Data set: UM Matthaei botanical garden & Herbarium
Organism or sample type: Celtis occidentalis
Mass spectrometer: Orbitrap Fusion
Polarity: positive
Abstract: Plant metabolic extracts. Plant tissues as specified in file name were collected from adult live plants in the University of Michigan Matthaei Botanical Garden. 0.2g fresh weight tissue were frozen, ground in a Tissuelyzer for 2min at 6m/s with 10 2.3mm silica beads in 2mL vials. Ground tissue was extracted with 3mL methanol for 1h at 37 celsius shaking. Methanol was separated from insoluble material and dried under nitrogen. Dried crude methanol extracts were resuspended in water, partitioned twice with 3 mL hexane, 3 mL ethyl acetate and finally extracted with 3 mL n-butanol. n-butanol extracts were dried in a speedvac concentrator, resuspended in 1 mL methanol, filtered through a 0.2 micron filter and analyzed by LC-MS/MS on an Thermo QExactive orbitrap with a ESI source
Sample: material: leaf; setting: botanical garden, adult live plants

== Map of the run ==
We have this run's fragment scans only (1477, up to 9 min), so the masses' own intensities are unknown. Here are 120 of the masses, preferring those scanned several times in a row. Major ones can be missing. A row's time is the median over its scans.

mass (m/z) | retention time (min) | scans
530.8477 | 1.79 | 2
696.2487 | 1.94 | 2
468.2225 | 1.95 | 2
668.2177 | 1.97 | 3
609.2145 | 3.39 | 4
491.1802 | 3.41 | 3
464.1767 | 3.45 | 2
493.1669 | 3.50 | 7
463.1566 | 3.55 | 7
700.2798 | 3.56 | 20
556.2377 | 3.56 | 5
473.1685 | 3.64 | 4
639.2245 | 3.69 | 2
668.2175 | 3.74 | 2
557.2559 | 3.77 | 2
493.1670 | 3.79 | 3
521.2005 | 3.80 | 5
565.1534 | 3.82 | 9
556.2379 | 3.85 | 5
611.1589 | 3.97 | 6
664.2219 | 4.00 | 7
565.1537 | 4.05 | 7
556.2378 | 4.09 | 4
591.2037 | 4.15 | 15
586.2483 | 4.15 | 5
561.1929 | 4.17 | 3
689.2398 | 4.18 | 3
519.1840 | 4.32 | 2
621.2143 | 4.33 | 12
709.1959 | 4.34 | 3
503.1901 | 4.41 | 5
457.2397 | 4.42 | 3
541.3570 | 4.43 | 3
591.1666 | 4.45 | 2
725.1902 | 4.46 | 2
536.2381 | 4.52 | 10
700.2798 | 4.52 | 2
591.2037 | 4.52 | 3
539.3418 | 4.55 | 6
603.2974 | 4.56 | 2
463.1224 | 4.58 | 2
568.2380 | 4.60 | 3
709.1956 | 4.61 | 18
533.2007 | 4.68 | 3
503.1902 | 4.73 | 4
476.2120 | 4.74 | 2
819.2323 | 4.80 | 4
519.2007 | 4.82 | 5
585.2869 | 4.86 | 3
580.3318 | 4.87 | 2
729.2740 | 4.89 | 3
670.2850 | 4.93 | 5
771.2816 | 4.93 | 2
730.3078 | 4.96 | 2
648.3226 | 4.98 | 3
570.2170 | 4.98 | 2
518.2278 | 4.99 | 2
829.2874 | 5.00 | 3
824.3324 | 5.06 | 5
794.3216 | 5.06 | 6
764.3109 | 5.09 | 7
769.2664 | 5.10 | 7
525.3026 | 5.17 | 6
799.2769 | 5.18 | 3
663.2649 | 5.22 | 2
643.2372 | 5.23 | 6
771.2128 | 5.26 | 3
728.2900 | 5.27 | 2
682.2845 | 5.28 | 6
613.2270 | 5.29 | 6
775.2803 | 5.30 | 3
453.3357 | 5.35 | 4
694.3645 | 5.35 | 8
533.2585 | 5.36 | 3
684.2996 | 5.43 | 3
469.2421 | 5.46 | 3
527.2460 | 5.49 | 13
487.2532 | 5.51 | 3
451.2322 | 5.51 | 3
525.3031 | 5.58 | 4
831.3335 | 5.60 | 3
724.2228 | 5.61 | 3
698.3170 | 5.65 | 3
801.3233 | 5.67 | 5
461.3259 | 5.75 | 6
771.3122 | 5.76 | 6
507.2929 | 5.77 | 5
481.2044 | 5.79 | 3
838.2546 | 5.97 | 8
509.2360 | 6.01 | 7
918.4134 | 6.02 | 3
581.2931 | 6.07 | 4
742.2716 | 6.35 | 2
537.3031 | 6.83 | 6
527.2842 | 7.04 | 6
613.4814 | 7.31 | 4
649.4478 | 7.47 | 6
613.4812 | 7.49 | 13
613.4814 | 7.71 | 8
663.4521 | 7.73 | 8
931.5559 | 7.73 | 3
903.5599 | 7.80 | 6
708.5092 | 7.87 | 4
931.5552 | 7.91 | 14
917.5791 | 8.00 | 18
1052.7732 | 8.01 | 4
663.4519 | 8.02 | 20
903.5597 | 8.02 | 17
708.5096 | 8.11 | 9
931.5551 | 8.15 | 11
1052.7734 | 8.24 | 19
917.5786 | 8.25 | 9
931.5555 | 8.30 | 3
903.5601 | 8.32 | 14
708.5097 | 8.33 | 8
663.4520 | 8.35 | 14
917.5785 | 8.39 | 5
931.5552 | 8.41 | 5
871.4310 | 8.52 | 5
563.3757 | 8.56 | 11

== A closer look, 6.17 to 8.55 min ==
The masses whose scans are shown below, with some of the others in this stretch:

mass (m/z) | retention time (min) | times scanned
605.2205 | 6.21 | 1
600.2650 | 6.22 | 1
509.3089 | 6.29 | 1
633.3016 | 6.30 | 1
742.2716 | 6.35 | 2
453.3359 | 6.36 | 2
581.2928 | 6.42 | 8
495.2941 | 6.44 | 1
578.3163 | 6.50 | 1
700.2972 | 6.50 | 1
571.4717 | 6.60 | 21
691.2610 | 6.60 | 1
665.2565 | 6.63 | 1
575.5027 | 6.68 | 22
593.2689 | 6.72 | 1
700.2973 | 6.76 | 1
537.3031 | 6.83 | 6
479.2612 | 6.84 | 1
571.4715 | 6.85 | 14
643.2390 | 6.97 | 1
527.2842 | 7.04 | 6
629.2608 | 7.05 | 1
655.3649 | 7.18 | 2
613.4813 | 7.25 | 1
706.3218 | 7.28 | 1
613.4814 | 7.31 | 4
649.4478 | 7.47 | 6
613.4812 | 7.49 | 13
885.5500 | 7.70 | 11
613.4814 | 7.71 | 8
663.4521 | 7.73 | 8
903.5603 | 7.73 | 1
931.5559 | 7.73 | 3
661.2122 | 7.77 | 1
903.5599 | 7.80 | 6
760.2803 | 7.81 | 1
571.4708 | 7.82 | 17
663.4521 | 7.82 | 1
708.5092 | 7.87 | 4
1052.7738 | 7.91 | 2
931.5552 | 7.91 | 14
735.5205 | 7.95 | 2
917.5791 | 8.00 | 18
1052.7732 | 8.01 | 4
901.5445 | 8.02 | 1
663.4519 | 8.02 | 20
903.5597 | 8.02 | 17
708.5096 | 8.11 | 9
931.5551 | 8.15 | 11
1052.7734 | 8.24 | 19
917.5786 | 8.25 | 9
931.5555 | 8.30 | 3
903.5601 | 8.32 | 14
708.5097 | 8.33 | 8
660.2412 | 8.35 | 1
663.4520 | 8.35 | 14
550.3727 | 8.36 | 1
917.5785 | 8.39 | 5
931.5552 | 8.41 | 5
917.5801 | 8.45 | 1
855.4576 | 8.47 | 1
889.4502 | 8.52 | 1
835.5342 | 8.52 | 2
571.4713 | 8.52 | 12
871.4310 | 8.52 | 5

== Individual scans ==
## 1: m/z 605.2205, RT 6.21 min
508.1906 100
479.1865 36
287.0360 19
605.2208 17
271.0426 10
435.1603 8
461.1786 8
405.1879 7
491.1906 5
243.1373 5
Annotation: C28H38NaO13+; most likely C28H38O13 as [M+Na]+. No structure assigned. Another ion of the same compound would help confirm this. (p = 0.89).
Annotated peaks:
243.1373 C16H19O2+
271.0426 C9H12NaO8+
405.1879 C20H30NaO7+
508.1906 C23H33NaO11+•
605.2208 precursor

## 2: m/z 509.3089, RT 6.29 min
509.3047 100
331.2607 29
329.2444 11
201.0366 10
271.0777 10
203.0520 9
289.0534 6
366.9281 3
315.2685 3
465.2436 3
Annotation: Losses from the precursor: C6H12O6 to 329.2444. Tentative formulas, best first: C26H46NaO8+, score 0.50.

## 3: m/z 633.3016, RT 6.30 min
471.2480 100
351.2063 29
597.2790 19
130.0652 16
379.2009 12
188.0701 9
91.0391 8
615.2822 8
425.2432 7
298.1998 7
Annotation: Losses from the precursor: 2 H2O to 597.2790, C6H10O5 to 471.2480. Small ions: 130.0652 C9H8N+, 91.0391 C3H7O3+. Commonly read as 130.0652 (indole methylene), though other structures fit. Tentative formulas, best first: C32H45N2O11+, score 0.15.

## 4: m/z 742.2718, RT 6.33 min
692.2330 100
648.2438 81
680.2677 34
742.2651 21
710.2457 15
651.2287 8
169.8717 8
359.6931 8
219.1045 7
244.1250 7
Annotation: Losses from the precursor: CH4O to 710.2457. Tentative formulas, best first: C37H44NO15+, score 0.37.

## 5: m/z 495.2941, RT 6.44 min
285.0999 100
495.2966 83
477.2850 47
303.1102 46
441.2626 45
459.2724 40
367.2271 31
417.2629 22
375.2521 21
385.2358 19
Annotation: Ion formula probably C27H43O8+. (p = 0.82).
Annotated peaks:
367.2271 C24H31O3+
375.2521 C23H35O4+
385.2358 C24H33O4+
417.2629 C25H37O5+ (loss of C2H6O3)
441.2626 C27H37O5+ (loss of 3 H2O)
459.2724 C27H39O6+ (loss of 2 H2O)
477.2850 C27H41O7+ (loss of H2O)
495.2966 precursor

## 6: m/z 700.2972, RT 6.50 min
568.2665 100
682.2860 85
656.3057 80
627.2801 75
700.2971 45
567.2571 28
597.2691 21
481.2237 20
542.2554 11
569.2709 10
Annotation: Losses from the precursor: H2O to 682.2860, CO2 to 656.3057.

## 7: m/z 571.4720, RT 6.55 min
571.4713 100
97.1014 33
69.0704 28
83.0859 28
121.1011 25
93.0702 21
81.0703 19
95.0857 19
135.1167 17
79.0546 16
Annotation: Ion formula probably C37H63O4+.
Annotated peaks:
69.0704 C5H9+
79.0546 C6H7+
81.0703 C6H9+
83.0859 C6H11+
93.0702 C7H9+
95.0857 C7H11+
97.1014 C7H13+
121.1011 C9H13+
135.1167 C10H15+
571.4713 precursor

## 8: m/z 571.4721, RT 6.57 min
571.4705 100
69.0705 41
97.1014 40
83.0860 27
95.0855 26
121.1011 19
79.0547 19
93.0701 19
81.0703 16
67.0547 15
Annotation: Ion formula probably C37H63O4+.
Annotated peaks:
67.0547 C5H7+
69.0705 C5H9+
79.0547 C6H7+
81.0703 C6H9+
83.0860 C6H11+
93.0701 C7H9+
95.0855 C7H11+
97.1014 C7H13+
121.1011 C9H13+
571.4705 precursor

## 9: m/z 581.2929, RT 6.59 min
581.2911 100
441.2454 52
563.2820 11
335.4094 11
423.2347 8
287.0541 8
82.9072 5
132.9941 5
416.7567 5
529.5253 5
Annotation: Ion formula probably C28H46NaO11+. (p = 0.52).
Annotated peaks:
423.2347 C21H36NaO7+
441.2454 C21H38NaO8+
563.2820 C28H44NaO10+ (loss of H2O)
581.2911 precursor

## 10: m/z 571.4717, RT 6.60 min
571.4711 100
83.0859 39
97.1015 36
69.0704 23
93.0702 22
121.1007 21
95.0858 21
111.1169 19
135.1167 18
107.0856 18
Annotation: Ion formula probably C37H63O4+.
Annotated peaks:
69.0704 C5H9+
83.0859 C6H11+
93.0702 C7H9+
95.0858 C7H11+
97.1015 C7H13+
107.0856 C8H11+
111.1169 C8H15+
121.1007 C9H13+
135.1167 C10H15+
571.4711 precursor

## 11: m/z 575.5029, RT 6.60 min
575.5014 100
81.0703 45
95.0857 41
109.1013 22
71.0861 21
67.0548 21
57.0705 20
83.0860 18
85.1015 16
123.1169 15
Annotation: C37H67O4+; most likely C37H68O5 as [M+H-H2O]+. No structure assigned. (p = 0.82).
Annotated peaks:
57.0705 C4H9+
67.0548 C5H7+
71.0861 C5H11+
81.0703 C6H9+
83.0860 C6H11+
85.1015 C6H13+
95.0857 C7H11+
109.1013 C8H13+
123.1169 C9H15+
575.5014 precursor

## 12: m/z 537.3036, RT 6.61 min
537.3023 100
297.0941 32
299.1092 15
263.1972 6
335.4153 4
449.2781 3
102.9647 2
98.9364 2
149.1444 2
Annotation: Unknown.

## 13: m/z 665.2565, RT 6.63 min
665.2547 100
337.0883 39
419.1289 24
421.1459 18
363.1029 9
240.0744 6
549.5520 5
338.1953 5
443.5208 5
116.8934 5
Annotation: Ion formula probably C35H38N4NaO8+. This scan alone may not settle the call. (p = 0.62).
Annotated peaks:
240.0744 C11H11N3NaO2+
363.1029 C25H15O3+
419.1289 C28H19O4+
665.2547 precursor
Structure candidates for C35H38N4O8 [M+Na]+, most likely first:
Ep-PxB-6, C=CC1=C(C)C(=Cc2[nH]c(C3c4[nH]c(Cc5[nH]c(C=O)c(C)c5CCO)c(C)c4C(=O)C3C(=O)OC)c(CCC(=O)O)c2C)NC1=O: 0.33
not listed: 0.67

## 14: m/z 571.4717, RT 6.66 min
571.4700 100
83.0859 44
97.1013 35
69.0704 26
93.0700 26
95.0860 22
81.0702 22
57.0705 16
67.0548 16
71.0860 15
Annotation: Ion formula probably C37H63O4+.
Annotated peaks:
57.0705 C4H9+
67.0548 C5H7+
69.0704 C5H9+
71.0860 C5H11+
81.0702 C6H9+
83.0859 C6H11+
93.0700 C7H9+
95.0860 C7H11+
97.1013 C7H13+
571.4700 precursor

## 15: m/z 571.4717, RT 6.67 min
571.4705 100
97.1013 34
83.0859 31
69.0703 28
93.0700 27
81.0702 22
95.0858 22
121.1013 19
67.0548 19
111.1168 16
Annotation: Ion formula probably C37H63O4+.
Annotated peaks:
67.0548 C5H7+
69.0703 C5H9+
81.0702 C6H9+
83.0859 C6H11+
93.0700 C7H9+
95.0858 C7H11+
97.1013 C7H13+
111.1168 C8H15+
121.1013 C9H13+
571.4705 precursor

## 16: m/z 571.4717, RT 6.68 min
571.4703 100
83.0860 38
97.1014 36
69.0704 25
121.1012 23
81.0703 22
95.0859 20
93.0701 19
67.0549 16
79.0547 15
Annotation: Ion formula probably C37H63O4+.
Annotated peaks:
67.0549 C5H7+
69.0704 C5H9+
79.0547 C6H7+
81.0703 C6H9+
83.0860 C6H11+
93.0701 C7H9+
95.0859 C7H11+
97.1014 C7H13+
121.1012 C9H13+
571.4703 precursor

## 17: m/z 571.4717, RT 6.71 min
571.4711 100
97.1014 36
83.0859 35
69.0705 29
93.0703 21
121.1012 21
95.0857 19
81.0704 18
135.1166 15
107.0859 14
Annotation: Ion formula probably C37H63O4+.
Annotated peaks:
69.0705 C5H9+
81.0704 C6H9+
83.0859 C6H11+
93.0703 C7H9+
95.0857 C7H11+
97.1014 C7H13+
107.0859 C8H11+
121.1012 C9H13+
135.1166 C10H15+
571.4711 precursor

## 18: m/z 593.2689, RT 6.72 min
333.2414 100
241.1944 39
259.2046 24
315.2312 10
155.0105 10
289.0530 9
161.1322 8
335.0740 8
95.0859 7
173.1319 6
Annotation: Likely the lipid LPI 18:4 (C27H45O12P, [M+H]+). (p = 0.81).
Annotated peaks:
95.0859 C7H11+
155.0105 C3H8O5P+
161.1322 C12H17+
173.1319 C13H17+
241.1944 C18H25+
259.2046 C18H27O+
315.2312 C21H31O2+
333.2414 C21H33O3+
335.0740 C9H20O11P+

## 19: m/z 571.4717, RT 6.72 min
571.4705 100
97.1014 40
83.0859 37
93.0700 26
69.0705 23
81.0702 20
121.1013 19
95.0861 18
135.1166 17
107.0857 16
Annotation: Ion formula probably C37H63O4+.
Annotated peaks:
69.0705 C5H9+
81.0702 C6H9+
83.0859 C6H11+
93.0700 C7H9+
95.0861 C7H11+
97.1014 C7H13+
107.0857 C8H11+
121.1013 C9H13+
135.1166 C10H15+
571.4705 precursor

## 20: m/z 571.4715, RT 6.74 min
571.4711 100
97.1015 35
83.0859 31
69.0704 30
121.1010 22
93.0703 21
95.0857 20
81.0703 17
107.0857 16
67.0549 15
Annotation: Ion formula probably C37H63O4+.
Annotated peaks:
67.0549 C5H7+
69.0704 C5H9+
81.0703 C6H9+
83.0859 C6H11+
93.0703 C7H9+
95.0857 C7H11+
97.1015 C7H13+
107.0857 C8H11+
121.1010 C9H13+
571.4711 precursor

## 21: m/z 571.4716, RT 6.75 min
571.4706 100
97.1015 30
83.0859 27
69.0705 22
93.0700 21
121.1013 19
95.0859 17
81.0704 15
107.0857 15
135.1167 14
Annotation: Ion formula probably C37H63O4+.
Annotated peaks:
69.0705 C5H9+
81.0704 C6H9+
83.0859 C6H11+
93.0700 C7H9+
95.0859 C7H11+
97.1015 C7H13+
107.0857 C8H11+
121.1013 C9H13+
135.1167 C10H15+
571.4706 precursor

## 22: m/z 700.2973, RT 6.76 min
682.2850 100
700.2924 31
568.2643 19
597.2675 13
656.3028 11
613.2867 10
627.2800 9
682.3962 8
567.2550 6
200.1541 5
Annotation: Ion formula probably C36H46NO13+. Another ion of the same compound would help confirm this. (p = 0.63).
Annotated peaks:
568.2643 C32H40O9+•
597.2675 C33H41O10+
627.2800 C34H43O11+ (loss of C2H3NO2)
682.2850 C36H44NO12+ (loss of H2O)
700.2924 precursor

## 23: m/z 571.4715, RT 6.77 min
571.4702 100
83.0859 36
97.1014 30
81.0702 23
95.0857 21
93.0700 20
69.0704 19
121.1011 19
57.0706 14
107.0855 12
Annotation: Ion formula probably C37H63O4+.
Annotated peaks:
57.0706 C4H9+
69.0704 C5H9+
81.0702 C6H9+
83.0859 C6H11+
93.0700 C7H9+
95.0857 C7H11+
97.1014 C7H13+
107.0855 C8H11+
121.1011 C9H13+
571.4702 precursor

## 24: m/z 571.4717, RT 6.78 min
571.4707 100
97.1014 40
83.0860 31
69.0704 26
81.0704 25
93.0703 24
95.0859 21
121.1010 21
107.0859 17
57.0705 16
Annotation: Ion formula probably C37H63O4+.
Annotated peaks:
57.0705 C4H9+
69.0704 C5H9+
81.0704 C6H9+
83.0860 C6H11+
93.0703 C7H9+
95.0859 C7H11+
97.1014 C7H13+
107.0859 C8H11+
121.1010 C9H13+
571.4707 precursor

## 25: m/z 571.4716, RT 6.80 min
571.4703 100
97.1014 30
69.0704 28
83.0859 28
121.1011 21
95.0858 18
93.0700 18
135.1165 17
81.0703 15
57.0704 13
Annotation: Ion formula probably C37H63O4+.
Annotated peaks:
57.0704 C4H9+
69.0704 C5H9+
81.0703 C6H9+
83.0859 C6H11+
93.0700 C7H9+
95.0858 C7H11+
97.1014 C7H13+
121.1011 C9H13+
135.1165 C10H15+
571.4703 precursor

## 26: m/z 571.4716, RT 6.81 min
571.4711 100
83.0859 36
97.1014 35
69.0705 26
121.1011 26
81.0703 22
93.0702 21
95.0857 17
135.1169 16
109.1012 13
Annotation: Ion formula probably C37H63O4+.
Annotated peaks:
69.0705 C5H9+
81.0703 C6H9+
83.0859 C6H11+
93.0702 C7H9+
95.0857 C7H11+
97.1014 C7H13+
109.1012 C8H13+
121.1011 C9H13+
135.1169 C10H15+
571.4711 precursor

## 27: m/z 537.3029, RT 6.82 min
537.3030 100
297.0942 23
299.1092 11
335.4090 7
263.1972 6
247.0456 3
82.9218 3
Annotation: Tentative formulas, best first: C27H46NaO9+, score 0.29.

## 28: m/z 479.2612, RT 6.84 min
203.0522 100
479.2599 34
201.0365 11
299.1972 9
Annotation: C24H40NaO8+; most likely C24H40O8 as [M+Na]+. No structure assigned. (p = 0.99).
Annotated peaks:
201.0365 C6H10NaO6+
203.0522 C6H12NaO6+
299.1972 C18H28NaO2+
479.2599 precursor

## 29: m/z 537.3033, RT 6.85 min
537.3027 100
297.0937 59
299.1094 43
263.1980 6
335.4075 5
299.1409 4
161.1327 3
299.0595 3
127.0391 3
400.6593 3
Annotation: Small ions: 161.1327 C12H17+, 127.0391 C6H7O3+. Tentative formulas, best first: C27H46NaO9+, score 0.42.

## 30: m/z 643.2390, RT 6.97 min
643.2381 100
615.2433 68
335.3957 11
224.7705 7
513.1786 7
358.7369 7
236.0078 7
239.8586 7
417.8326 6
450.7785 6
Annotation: Losses from the precursor: CO to 615.2433. Tentative formulas, best first: C33H39O13+, score 0.16.

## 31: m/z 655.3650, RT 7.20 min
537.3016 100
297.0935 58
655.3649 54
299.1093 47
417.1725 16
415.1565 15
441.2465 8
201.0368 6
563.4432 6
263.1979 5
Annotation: Tentative formulas, best first: C32H56NaO12+, score 0.15.

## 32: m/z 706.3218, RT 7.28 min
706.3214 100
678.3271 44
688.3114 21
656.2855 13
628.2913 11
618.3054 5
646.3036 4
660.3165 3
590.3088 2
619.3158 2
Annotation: Losses from the precursor: H2O to 688.3114, CO to 678.3271. Tentative formulas, best first: C39H48NO11+, score 0.64. If right, neutral C39H47NO11, [M+H]+. Assuming C39H48NO11+: assigned product ions: 688.3114 C39H46NO10+, 678.3271 C38H48NO10+, 660.3165 C38H46NO9+, 656.2855 C38H42NO9+, 646.3036 C37H44NO9+, 628.2913 C37H42NO8+, 618.3054 C36H44NO8+.

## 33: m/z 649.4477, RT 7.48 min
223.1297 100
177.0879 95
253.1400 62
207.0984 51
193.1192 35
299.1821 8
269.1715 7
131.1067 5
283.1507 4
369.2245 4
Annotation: Ion formula probably C39H62NaO6+. Another ion of the same compound would help confirm this. (p = 0.57).
Annotated peaks:
131.1067 C7H15O2+
177.0879 C9H14NaO2+
193.1192 C10H18NaO2+
207.0984 C10H16NaO3+
223.1297 C11H20NaO3+
253.1400 C12H22NaO4+
269.1715 C13H26NaO4+
283.1507 C13H24NaO5+
299.1821 C14H28NaO5+
369.2245 C18H34NaO6+

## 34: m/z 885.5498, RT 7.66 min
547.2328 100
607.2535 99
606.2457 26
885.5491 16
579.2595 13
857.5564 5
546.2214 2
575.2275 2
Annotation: [M+H]+ of C55H72N4O6; a weak lead is Pheophytin-b, C=Cc1c(C)c2cc3nc(c4c5[nH]c(cc6nc(cc1[nH]2)C(C=O)=C6CC)c(C)c5C(=O)C4C(=O)OC)C(CCC(=O)OCC=C(C)CCCC(C)CCCC(C)CCCC(C)C)C3C or something close to it. (p = 0.67). Likely class: Tetrapyrroles and derivatives.
Annotated peaks:
547.2328 C33H31N4O4+
579.2595 C34H35N4O5+
606.2457 C35H34N4O6+•
607.2535 C35H35N4O6+
857.5564 C54H73N4O5+ (loss of CO)
885.5491 precursor

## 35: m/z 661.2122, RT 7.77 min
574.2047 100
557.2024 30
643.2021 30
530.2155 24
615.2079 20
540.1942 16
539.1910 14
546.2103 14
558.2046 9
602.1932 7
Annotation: Losses from the precursor: H2O to 643.2021, CH2O2 to 615.2079.

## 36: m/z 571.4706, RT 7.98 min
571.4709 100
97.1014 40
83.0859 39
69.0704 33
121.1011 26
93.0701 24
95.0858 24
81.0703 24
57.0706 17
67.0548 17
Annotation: Ion formula probably C37H63O4+.
Annotated peaks:
57.0706 C4H9+
67.0548 C5H7+
69.0704 C5H9+
81.0703 C6H9+
83.0859 C6H11+
93.0701 C7H9+
95.0858 C7H11+
97.1014 C7H13+
121.1011 C9H13+
571.4709 precursor

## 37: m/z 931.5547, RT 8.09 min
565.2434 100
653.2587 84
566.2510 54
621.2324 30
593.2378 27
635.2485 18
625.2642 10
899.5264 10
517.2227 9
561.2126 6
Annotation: Ion formula probably C56H75N4O8+. (p = 0.54).
Annotated peaks:
561.2126 C33H29N4O5+
565.2434 C33H33N4O5+
566.2510 C30H36N3O8+
593.2378 C34H33N4O6+
621.2324 C35H33N4O7+
625.2642 C35H37N4O7+
635.2485 C36H35N4O7+
653.2587 C36H37N4O8+
Structure candidates for C56H74N4O8 [M+H]+, most likely first:
C=CC1=C(C)C2=NC1=CC1=NC(=C(CC)C1=CO)C=C1N=C3C(=C1C)C(=O)OC(OC)(C(=O)OC)C3=C1NC(=C2)C(C)C1CCC(=O)OCC=C(C)CCCC(C)CCCC(C)CCCC(C)C: 0.16
C=CC1=C(C)C2=NC1=CC1=NC(=C(CC)C1=CO)C=C1N=C(C(C(=O)OC)=C1C)C(C(=O)C(=O)OC)=C1NC(=C2)C(C)C1CCC(=O)OCC=C(C)CCCC(C)CCCC(C)CCCC(C)C: 0.13
not listed: 0.71

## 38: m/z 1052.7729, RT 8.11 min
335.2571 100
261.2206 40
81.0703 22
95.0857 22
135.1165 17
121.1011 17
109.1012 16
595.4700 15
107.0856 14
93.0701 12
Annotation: Small ions: 135.1165 C10H15+, 121.1011 C9H13+, 109.1012 C8H13+, 107.0856 C8H11+, 95.0857 C7H11+, 93.0701 C7H9+, 81.0703 C6H9+.

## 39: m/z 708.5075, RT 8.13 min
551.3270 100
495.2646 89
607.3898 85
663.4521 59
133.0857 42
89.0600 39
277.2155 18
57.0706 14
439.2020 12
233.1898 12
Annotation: Losses from the precursor: C2H7N to 663.4521. Small ions: 89.0600 C4H9O2+, 57.0706 C4H9+. Commonly read as 89.0600 (polyethylene glycol unit), though other structures fit.

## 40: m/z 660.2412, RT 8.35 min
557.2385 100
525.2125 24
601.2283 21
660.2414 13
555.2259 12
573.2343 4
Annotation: Tentative formulas, best first: C34H39NNaO11+, score 0.08.

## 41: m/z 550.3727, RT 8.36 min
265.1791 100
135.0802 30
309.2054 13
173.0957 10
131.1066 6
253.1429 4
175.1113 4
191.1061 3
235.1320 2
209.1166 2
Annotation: Tentatively CCCCOCCOCC(O)COc1ccc(C(C)(C)c2ccc(OCC(O)COCCCC)cc2)cc1 (C31H48O7, [M+NH4]+). (p = 0.65). Likely class: Benzene and substituted derivatives.
Annotated peaks:
131.1066 C7H15O2+
135.0802 C9H11O+
173.0957 C12H13O+
253.1429 C14H21O4+
265.1791 C16H25O3+
309.2054 C18H29O4+
Structure candidates for C31H48O7 [M+NH4]+, most likely first:
CCCCOCCOCC(O)COc1ccc(C(C)(C)c2ccc(OCC(O)COCCCC)cc2)cc1: 0.65
CC(C)COCCOCC(O)COc1ccc(C(C)(C)c2ccc(OCC(O)COCC(C)C)cc2)cc1 (in silico): 0.03
not listed: 0.32

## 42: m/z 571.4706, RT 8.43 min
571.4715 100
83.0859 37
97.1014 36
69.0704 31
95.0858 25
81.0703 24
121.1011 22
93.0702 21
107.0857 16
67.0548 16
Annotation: Ion formula probably C37H63O4+.
Annotated peaks:
67.0548 C5H7+
69.0704 C5H9+
81.0703 C6H9+
83.0859 C6H11+
93.0702 C7H9+
95.0858 C7H11+
97.1014 C7H13+
107.0857 C8H11+
121.1011 C9H13+
571.4715 precursor

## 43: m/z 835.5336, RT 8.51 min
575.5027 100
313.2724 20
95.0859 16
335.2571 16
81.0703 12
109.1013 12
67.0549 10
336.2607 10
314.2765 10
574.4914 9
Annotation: C43H80O13P+; most likely C43H79O13P as [M+H]+. No structure assigned. (p = 0.92). Likely class: Glycerophospholipids.
Annotated peaks:
67.0549 C5H7+
81.0703 C6H9+
95.0859 C7H11+
109.1013 C8H13+
313.2724 C19H37O3+
335.2571 C21H35O3+
575.5027 C37H67O4+

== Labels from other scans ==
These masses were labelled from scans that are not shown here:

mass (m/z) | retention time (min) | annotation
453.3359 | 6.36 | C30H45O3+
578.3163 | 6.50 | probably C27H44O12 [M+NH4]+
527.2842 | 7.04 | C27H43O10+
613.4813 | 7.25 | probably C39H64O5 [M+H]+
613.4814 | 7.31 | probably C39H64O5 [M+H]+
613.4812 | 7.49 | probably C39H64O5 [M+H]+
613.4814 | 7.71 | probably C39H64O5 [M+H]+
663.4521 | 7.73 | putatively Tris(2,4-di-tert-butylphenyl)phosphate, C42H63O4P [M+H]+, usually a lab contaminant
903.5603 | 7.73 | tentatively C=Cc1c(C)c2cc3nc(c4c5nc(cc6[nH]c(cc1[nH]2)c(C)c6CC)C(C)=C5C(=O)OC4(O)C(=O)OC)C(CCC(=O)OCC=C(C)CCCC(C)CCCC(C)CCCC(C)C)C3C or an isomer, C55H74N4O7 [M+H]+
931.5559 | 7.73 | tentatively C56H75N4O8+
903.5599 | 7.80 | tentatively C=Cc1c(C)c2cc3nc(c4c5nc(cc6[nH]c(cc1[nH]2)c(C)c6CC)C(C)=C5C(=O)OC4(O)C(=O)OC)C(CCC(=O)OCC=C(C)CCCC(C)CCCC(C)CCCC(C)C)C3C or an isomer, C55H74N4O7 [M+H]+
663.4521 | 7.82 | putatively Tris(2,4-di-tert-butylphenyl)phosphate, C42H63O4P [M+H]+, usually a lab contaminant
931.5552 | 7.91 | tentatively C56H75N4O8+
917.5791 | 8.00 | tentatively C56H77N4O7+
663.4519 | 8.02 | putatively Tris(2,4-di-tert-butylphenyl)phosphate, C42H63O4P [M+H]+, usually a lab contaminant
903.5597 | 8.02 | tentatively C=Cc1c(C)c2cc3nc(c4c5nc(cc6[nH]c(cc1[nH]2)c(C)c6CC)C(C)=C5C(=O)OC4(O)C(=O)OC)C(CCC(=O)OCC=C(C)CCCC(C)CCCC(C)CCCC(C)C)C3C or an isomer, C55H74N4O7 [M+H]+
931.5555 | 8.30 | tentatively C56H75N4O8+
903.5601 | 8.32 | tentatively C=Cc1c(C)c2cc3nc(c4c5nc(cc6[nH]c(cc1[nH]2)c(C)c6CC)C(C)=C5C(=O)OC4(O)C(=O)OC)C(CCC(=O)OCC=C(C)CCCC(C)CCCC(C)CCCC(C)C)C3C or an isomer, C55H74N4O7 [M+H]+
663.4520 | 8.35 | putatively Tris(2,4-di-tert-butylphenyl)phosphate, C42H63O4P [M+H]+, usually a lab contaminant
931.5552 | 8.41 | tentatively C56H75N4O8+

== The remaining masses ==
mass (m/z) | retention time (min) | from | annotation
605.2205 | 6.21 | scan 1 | probably C28H38O13 [M+Na]+
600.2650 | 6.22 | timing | probably [M+NH4]+ of the molecule that gives 605.2205 (C28H38O13)
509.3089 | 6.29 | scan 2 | unassigned
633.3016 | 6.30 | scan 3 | unassigned
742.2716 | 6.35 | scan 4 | unassigned
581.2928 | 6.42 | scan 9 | tentatively C28H46NaO11+
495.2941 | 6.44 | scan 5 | tentatively C27H43O8+
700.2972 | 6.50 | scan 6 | unassigned
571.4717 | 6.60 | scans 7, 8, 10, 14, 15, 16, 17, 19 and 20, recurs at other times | tentatively C37H63O4+ (perhaps background, or a peak's tail)
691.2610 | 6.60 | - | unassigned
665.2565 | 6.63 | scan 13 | tentatively C35H38N4NaO8+
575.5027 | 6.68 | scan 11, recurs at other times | probably C37H68O5 [M+H-H2O]+ (perhaps background, or a peak's tail)
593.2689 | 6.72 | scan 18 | likely LPI 18:4, C27H45O12P [M+H]+
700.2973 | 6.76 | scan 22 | tentatively C36H46NO13+
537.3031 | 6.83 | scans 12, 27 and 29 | unassigned
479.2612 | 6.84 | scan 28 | probably C24H40O8 [M+Na]+
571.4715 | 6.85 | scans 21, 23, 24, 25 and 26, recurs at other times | tentatively C37H63O4+ (perhaps background, or a peak's tail)
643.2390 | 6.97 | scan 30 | unassigned
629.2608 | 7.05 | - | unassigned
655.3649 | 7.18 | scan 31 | unassigned
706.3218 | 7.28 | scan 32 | unassigned
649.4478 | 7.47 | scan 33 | tentatively C39H62NaO6+
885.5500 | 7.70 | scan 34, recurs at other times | tentatively Pheophytin-b or an isomer, C55H72N4O6 [M+H]+ (perhaps background, or a peak's tail)
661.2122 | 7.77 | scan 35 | unassigned
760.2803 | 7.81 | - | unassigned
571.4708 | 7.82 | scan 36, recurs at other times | tentatively C37H63O4+ (perhaps background, or a peak's tail)
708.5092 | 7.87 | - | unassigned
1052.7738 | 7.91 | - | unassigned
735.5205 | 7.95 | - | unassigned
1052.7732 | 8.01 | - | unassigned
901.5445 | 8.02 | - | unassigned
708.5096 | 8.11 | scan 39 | unassigned
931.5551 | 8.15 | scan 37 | tentatively C56H75N4O8+
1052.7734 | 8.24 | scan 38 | unassigned
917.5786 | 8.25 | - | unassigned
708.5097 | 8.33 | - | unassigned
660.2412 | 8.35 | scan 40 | unassigned
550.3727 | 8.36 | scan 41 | tentatively CCCCOCCOCC(O)COc1ccc(C(C)(C)c2ccc(OCC(O)COCCCC)cc2)cc1, C31H48O7 [M+NH4]+, usually a lab contaminant
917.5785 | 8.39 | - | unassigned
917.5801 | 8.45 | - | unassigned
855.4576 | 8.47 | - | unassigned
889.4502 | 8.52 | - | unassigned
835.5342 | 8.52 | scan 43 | probably C43H79O13P [M+H]+
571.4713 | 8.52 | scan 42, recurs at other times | tentatively C37H63O4+ (perhaps background, or a peak's tail)
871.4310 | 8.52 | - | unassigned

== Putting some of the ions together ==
- At 6.21 min, 2 masses probably come from one molecule, C28H38O13: 605.2205 [M+Na]+ and 600.2650 [M+NH4]+.